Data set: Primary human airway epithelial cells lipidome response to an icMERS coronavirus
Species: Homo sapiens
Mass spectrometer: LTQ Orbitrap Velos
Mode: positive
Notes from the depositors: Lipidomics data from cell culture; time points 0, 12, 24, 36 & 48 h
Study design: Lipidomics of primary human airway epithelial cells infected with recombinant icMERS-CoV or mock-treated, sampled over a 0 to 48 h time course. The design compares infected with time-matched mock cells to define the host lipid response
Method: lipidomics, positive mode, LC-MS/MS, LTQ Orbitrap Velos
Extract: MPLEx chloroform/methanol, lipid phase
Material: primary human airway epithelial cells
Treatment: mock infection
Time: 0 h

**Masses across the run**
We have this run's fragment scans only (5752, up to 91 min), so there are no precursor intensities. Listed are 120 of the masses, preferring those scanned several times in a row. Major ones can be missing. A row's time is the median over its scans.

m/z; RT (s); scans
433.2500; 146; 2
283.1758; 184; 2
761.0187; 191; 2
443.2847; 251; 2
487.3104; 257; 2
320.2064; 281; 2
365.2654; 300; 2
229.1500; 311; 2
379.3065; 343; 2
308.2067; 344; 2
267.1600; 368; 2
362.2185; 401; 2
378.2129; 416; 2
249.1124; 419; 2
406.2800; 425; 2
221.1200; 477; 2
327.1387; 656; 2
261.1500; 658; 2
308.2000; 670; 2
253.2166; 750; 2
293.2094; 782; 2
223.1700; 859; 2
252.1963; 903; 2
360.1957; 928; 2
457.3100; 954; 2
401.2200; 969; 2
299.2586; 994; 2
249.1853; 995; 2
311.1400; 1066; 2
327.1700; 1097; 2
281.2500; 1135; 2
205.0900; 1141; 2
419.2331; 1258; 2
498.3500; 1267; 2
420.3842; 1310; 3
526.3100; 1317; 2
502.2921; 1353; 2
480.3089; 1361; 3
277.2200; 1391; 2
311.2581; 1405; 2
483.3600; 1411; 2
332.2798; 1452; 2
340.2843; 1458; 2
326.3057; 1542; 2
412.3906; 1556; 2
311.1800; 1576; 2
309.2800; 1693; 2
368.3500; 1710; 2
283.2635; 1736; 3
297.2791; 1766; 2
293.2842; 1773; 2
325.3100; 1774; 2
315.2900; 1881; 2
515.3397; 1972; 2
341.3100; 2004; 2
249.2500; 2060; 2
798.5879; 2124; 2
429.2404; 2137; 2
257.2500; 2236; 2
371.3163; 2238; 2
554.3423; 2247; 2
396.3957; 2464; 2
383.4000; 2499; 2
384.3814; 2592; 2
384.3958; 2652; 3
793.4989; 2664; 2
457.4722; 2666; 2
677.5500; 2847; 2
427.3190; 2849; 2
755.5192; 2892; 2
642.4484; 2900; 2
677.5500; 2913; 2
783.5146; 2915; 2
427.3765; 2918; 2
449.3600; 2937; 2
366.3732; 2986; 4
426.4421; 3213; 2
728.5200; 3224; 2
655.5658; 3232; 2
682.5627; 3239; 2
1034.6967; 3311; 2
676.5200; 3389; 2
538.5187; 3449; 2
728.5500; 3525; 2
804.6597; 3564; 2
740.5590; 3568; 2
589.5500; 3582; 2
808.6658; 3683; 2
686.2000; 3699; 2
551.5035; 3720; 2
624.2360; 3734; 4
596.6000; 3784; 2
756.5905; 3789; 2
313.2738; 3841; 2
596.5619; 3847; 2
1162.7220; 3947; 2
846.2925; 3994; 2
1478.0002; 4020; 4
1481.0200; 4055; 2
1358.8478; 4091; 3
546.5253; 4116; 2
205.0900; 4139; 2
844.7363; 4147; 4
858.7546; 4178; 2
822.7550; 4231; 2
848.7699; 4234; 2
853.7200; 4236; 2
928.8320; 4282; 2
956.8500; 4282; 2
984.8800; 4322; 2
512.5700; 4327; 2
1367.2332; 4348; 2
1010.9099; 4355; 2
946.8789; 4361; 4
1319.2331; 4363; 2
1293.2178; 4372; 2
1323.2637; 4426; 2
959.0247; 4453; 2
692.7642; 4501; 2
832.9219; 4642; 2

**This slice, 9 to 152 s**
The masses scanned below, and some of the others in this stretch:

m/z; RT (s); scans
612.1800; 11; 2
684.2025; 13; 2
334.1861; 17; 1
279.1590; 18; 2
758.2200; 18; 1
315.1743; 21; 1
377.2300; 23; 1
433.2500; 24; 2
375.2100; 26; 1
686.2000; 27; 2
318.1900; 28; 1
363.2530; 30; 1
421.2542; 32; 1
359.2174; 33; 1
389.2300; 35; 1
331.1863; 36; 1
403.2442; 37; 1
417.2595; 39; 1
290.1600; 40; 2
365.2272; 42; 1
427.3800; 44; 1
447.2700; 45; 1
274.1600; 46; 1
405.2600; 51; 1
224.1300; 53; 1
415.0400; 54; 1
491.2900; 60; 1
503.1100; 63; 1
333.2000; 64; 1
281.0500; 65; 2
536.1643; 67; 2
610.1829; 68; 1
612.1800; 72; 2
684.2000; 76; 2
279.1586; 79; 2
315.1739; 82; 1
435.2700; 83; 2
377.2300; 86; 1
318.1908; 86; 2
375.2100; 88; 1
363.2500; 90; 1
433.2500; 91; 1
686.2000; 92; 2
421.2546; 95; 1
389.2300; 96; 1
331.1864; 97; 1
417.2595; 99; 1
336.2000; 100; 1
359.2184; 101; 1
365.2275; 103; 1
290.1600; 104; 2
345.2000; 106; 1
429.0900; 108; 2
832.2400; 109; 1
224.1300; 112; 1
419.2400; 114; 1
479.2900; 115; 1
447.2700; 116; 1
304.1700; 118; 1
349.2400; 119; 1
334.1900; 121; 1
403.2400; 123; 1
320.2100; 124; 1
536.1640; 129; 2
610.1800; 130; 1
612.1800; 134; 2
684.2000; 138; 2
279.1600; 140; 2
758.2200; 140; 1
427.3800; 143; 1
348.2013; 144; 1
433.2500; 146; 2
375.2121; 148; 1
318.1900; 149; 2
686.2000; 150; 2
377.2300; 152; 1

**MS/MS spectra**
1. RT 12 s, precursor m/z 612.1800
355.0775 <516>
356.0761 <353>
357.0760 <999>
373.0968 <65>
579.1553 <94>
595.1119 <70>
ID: Reads as siloxane background ion. This scan alone may not settle the call.

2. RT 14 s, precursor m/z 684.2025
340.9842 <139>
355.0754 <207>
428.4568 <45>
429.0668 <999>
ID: Reads as siloxane background ion. This scan alone may not settle the call.

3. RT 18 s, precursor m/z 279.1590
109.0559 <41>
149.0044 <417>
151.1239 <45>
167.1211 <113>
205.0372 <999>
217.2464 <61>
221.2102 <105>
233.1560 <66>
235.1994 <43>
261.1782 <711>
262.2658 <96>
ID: Tentative composition C16H23O4+. This scan alone may not settle the call. Much of the strong signal is not assigned to this ion.

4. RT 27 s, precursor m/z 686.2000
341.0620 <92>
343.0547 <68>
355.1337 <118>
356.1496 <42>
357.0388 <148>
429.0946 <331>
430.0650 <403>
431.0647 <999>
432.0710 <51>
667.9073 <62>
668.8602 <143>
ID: Reads as siloxane background ion. This scan alone may not settle the call.

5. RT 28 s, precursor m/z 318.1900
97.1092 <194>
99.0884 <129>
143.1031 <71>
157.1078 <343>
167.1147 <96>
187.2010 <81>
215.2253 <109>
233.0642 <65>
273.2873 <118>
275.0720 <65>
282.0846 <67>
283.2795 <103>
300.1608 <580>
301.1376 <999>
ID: Tentative composition C15H28NO6+. This scan alone may not settle the call. Much of the strong signal is not assigned to this ion.

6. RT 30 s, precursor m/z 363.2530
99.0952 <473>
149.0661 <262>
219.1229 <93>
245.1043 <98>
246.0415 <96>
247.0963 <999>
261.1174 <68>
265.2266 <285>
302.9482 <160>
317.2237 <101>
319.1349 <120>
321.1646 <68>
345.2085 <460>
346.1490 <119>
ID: Tentative composition C22H35O4+. This scan alone may not settle the call. Much of the strong signal is not assigned to this ion.

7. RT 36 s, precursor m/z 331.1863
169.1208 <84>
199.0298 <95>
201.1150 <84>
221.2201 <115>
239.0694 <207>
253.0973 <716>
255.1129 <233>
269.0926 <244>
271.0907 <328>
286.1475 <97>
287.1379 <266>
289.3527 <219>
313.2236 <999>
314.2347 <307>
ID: Composition C15H27N2O6+; not identified further. Another ion of the same compound would help confirm this. Much of the strong signal is not assigned to this ion.

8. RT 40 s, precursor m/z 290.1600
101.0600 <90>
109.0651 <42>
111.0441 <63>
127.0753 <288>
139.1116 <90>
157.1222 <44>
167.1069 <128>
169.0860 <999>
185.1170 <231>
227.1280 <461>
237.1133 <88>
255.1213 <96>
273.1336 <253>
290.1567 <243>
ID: Composition C13H24NO6+; not identified further.
Assigned peaks: 273.1336: C13H21O6+ (NH3 lost) | 237.1133: C13H17O4+ (2 H2O + NH3 lost) | 227.1280: C12H19O4+ (CH5NO2 lost) | 185.1170: C10H17O3+ | 169.0860: C9H13O3+ | 167.1069: C10H15O2+ | 157.1222: C9H17O2+ | 139.1116: C9H15O+ | 127.0753: C7H11O2+ | 111.0441: C6H7O2+ | 109.0651: C7H9O+ | 101.0600: C5H9O2+

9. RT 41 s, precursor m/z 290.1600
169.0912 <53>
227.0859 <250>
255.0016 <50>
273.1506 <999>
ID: Composition C13H24NO6+; not identified further. This scan alone may not settle the call. Much of the strong signal is not assigned to this ion.

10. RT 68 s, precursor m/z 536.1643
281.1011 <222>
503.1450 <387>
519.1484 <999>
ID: Reads as siloxane background ion. This scan alone may not settle the call.

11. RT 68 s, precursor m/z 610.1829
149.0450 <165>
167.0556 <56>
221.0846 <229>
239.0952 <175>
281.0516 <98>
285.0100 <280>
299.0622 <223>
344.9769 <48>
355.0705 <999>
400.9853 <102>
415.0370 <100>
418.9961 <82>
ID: Reads as siloxane background ion.

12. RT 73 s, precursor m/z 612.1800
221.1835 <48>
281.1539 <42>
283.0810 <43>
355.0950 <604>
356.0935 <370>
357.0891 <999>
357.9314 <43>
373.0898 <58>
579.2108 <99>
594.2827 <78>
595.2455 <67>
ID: Reads as siloxane background ion. This scan alone may not settle the call.

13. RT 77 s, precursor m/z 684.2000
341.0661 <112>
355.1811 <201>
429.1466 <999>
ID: Reads as siloxane background ion. This scan alone may not settle the call.

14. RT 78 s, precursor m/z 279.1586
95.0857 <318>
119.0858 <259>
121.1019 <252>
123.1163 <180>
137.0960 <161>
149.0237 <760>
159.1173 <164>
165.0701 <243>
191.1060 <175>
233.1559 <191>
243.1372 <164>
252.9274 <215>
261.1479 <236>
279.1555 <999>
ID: Ion C16H23O4+, likely [M+H]+ of C16H22O4; structure open.
Assigned peaks: 261.1479: C16H21O3+ (H2O lost) | 243.1372: C16H19O2+ (2 H2O lost) | 191.1060: C12H15O2+ (C4H8O2 lost) | 165.0701: C13H9+ | 159.1173: C12H15+ | 149.0237: C8H5O3+ | 137.0960: C9H13O+ | 123.1163: C9H15+ | 121.1019: C9H13+ | 119.0858: C9H11+ | 95.0857: C7H11+

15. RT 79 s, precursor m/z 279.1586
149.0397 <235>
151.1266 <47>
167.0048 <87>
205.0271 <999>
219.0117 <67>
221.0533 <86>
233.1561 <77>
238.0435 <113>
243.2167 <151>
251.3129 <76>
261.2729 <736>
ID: Composition C16H23O4+; not identified further. This scan alone may not settle the call. Much of the strong signal is not assigned to this ion.

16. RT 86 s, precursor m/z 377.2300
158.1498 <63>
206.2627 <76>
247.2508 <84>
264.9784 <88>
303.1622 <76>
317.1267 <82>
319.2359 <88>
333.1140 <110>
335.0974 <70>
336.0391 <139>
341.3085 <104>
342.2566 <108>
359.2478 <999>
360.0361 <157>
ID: Tentative composition C20H34NaO5+. This scan alone may not settle the call. Much of the strong signal is not assigned to this ion.

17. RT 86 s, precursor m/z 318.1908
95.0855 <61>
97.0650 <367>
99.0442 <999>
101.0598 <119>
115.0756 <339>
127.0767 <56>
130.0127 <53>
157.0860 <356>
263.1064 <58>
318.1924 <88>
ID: Ion C15H28NO6+, likely [M+NH4]+ of C15H24O6; structure open.
Assigned peaks: 318.1924: C15H28NO6+ precursor | 157.0860: C8H13O3+ | 115.0756: C6H11O2+ | 101.0598: C5H9O2+ | 99.0442: C5H7O2+ | 97.0650: C6H9O+ | 95.0855: C7H11+

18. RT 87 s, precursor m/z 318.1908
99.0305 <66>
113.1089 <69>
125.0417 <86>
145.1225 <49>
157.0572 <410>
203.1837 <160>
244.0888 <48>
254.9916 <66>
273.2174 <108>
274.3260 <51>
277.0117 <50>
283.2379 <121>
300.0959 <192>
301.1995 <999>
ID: Composition C15H28NO6+; not identified further. This scan alone may not settle the call. Much of the strong signal is not assigned to this ion.

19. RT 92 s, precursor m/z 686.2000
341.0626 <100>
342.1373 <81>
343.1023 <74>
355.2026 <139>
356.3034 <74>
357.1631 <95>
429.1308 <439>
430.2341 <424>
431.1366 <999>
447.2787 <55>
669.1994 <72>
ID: Reads as siloxane background ion. This scan alone may not settle the call.

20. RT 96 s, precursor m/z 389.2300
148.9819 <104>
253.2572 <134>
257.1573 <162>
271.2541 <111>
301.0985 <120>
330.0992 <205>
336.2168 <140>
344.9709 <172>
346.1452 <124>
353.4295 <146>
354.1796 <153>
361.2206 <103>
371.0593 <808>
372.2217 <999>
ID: Tentative composition C21H34NaO5+. Much of the strong signal is not assigned to this ion.

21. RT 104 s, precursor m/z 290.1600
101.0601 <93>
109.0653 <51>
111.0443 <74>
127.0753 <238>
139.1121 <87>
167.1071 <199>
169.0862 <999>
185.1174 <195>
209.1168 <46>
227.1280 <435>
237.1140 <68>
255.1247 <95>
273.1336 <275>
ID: Composition C13H24NO6+; not identified further.
Assigned peaks: 273.1336: C13H21O6+ (NH3 lost) | 237.1140: C13H17O4+ (2 H2O + NH3 lost) | 227.1280: C12H19O4+ (CH5NO2 lost) | 209.1168: C12H17O3+ | 185.1174: C10H17O3+ | 169.0862: C9H13O3+ | 167.1071: C10H15O2+ | 139.1121: C9H15O+ | 127.0753: C7H11O2+ | 111.0443: C6H7O2+ | 109.0653: C7H9O+ | 101.0601: C5H9O2+

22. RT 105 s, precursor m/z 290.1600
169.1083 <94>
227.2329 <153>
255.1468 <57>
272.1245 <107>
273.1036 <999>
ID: Composition C13H24NO6+; not identified further. This scan alone may not settle the call. Much of the strong signal is not assigned to this ion.

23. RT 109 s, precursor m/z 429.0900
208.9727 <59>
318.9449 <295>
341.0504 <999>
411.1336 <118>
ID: Reads as siloxane background ion. This scan alone may not settle the call.

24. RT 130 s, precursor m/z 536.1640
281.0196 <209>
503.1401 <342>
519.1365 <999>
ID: Reads as siloxane background ion. This scan alone may not settle the call.

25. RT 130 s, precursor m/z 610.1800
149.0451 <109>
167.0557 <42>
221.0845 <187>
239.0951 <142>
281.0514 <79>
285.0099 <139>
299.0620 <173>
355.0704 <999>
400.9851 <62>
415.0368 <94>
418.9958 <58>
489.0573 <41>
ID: Reads as siloxane background ion. This scan alone may not settle the call.

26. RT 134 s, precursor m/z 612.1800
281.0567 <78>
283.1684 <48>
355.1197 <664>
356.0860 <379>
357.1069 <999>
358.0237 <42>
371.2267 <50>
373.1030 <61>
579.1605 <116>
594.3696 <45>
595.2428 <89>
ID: Reads as siloxane background ion. This scan alone may not settle the call.

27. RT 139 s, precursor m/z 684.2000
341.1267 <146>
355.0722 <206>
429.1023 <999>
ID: Reads as siloxane background ion. This scan alone may not settle the call.

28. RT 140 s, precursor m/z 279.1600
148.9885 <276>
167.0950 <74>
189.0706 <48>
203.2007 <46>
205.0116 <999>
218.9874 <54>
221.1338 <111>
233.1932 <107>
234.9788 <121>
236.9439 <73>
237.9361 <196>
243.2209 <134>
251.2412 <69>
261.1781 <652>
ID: Composition C16H23O4+; not identified further. This scan alone may not settle the call. Much of the strong signal is not assigned to this ion.

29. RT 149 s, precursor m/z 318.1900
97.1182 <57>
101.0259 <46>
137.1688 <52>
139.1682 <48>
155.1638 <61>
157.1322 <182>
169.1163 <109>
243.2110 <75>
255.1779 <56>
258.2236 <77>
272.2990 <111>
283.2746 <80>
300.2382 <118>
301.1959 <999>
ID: Composition C15H28NO6+; not identified further. This scan alone may not settle the call. Much of the strong signal is not assigned to this ion.

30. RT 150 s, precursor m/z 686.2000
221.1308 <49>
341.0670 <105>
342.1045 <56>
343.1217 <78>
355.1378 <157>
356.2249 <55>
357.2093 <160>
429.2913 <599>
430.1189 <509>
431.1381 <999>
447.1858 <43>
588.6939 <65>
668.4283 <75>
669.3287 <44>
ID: Reads as siloxane background ion. This scan alone may not settle the call.

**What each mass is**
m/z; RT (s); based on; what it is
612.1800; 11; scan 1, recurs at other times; probably a siloxane background ion (perhaps background, or a peak's tail)
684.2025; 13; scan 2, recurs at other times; probably a siloxane background ion (perhaps background, or a peak's tail)
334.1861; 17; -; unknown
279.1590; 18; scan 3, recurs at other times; tentatively C16H23O4+ (the spectrum may be mixed) (perhaps background, or a peak's tail)
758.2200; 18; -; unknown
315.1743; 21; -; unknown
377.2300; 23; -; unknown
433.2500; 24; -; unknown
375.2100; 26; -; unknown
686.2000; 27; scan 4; probably a siloxane background ion
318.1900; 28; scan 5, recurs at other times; tentatively C15H28NO6+ (the spectrum may be mixed) (perhaps background, or a peak's tail)
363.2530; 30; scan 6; tentatively C22H35O4+ (the spectrum may be mixed)
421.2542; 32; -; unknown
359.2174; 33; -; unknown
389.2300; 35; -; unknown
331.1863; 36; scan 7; probably C15H27N2O6+ (the spectrum may be mixed)
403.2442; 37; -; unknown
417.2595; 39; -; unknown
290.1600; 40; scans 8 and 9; C13H24NO6+
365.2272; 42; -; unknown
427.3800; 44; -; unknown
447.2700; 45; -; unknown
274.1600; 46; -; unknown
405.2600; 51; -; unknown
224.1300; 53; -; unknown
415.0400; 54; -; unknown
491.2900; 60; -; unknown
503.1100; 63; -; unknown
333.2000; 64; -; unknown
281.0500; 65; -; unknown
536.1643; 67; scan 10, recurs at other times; probably a siloxane background ion (perhaps background, or a peak's tail)
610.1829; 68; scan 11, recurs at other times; probably a siloxane background ion (perhaps background, or a peak's tail)
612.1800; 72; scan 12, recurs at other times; probably a siloxane background ion (perhaps background, or a peak's tail)
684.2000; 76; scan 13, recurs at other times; probably a siloxane background ion (perhaps background, or a peak's tail)
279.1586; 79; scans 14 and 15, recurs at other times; probably C16H22O4 [M+H]+ (perhaps background, or a peak's tail)
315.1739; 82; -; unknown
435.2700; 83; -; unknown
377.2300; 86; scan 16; tentatively C20H34NaO5+ (the spectrum may be mixed)
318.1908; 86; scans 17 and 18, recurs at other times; probably C15H24O6 [M+NH4]+ (perhaps background, or a peak's tail)
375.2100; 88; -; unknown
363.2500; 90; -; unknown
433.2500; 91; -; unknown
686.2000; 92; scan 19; probably a siloxane background ion
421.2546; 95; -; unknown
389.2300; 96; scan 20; tentatively C21H34NaO5+ (the spectrum may be mixed)
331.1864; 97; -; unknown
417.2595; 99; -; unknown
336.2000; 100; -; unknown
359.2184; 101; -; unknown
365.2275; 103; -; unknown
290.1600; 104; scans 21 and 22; C13H24NO6+
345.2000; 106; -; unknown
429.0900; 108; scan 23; probably a siloxane background ion
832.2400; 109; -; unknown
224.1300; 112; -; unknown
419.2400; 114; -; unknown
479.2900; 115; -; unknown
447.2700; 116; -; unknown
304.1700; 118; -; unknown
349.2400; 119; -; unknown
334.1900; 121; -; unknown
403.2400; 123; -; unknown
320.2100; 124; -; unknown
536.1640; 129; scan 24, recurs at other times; probably a siloxane background ion (perhaps background, or a peak's tail)
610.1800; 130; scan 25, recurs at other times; probably a siloxane background ion (perhaps background, or a peak's tail)
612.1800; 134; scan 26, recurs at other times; probably a siloxane background ion (perhaps background, or a peak's tail)
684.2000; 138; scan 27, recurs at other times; probably a siloxane background ion (perhaps background, or a peak's tail)
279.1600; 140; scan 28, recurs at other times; probably C16H23O4+ (the spectrum may be mixed) (perhaps background, or a peak's tail)
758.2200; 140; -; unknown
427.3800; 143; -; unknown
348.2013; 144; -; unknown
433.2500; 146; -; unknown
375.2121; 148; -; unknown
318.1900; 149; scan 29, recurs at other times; probably C15H28NO6+ (the spectrum may be mixed) (perhaps background, or a peak's tail)
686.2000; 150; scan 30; probably a siloxane background ion
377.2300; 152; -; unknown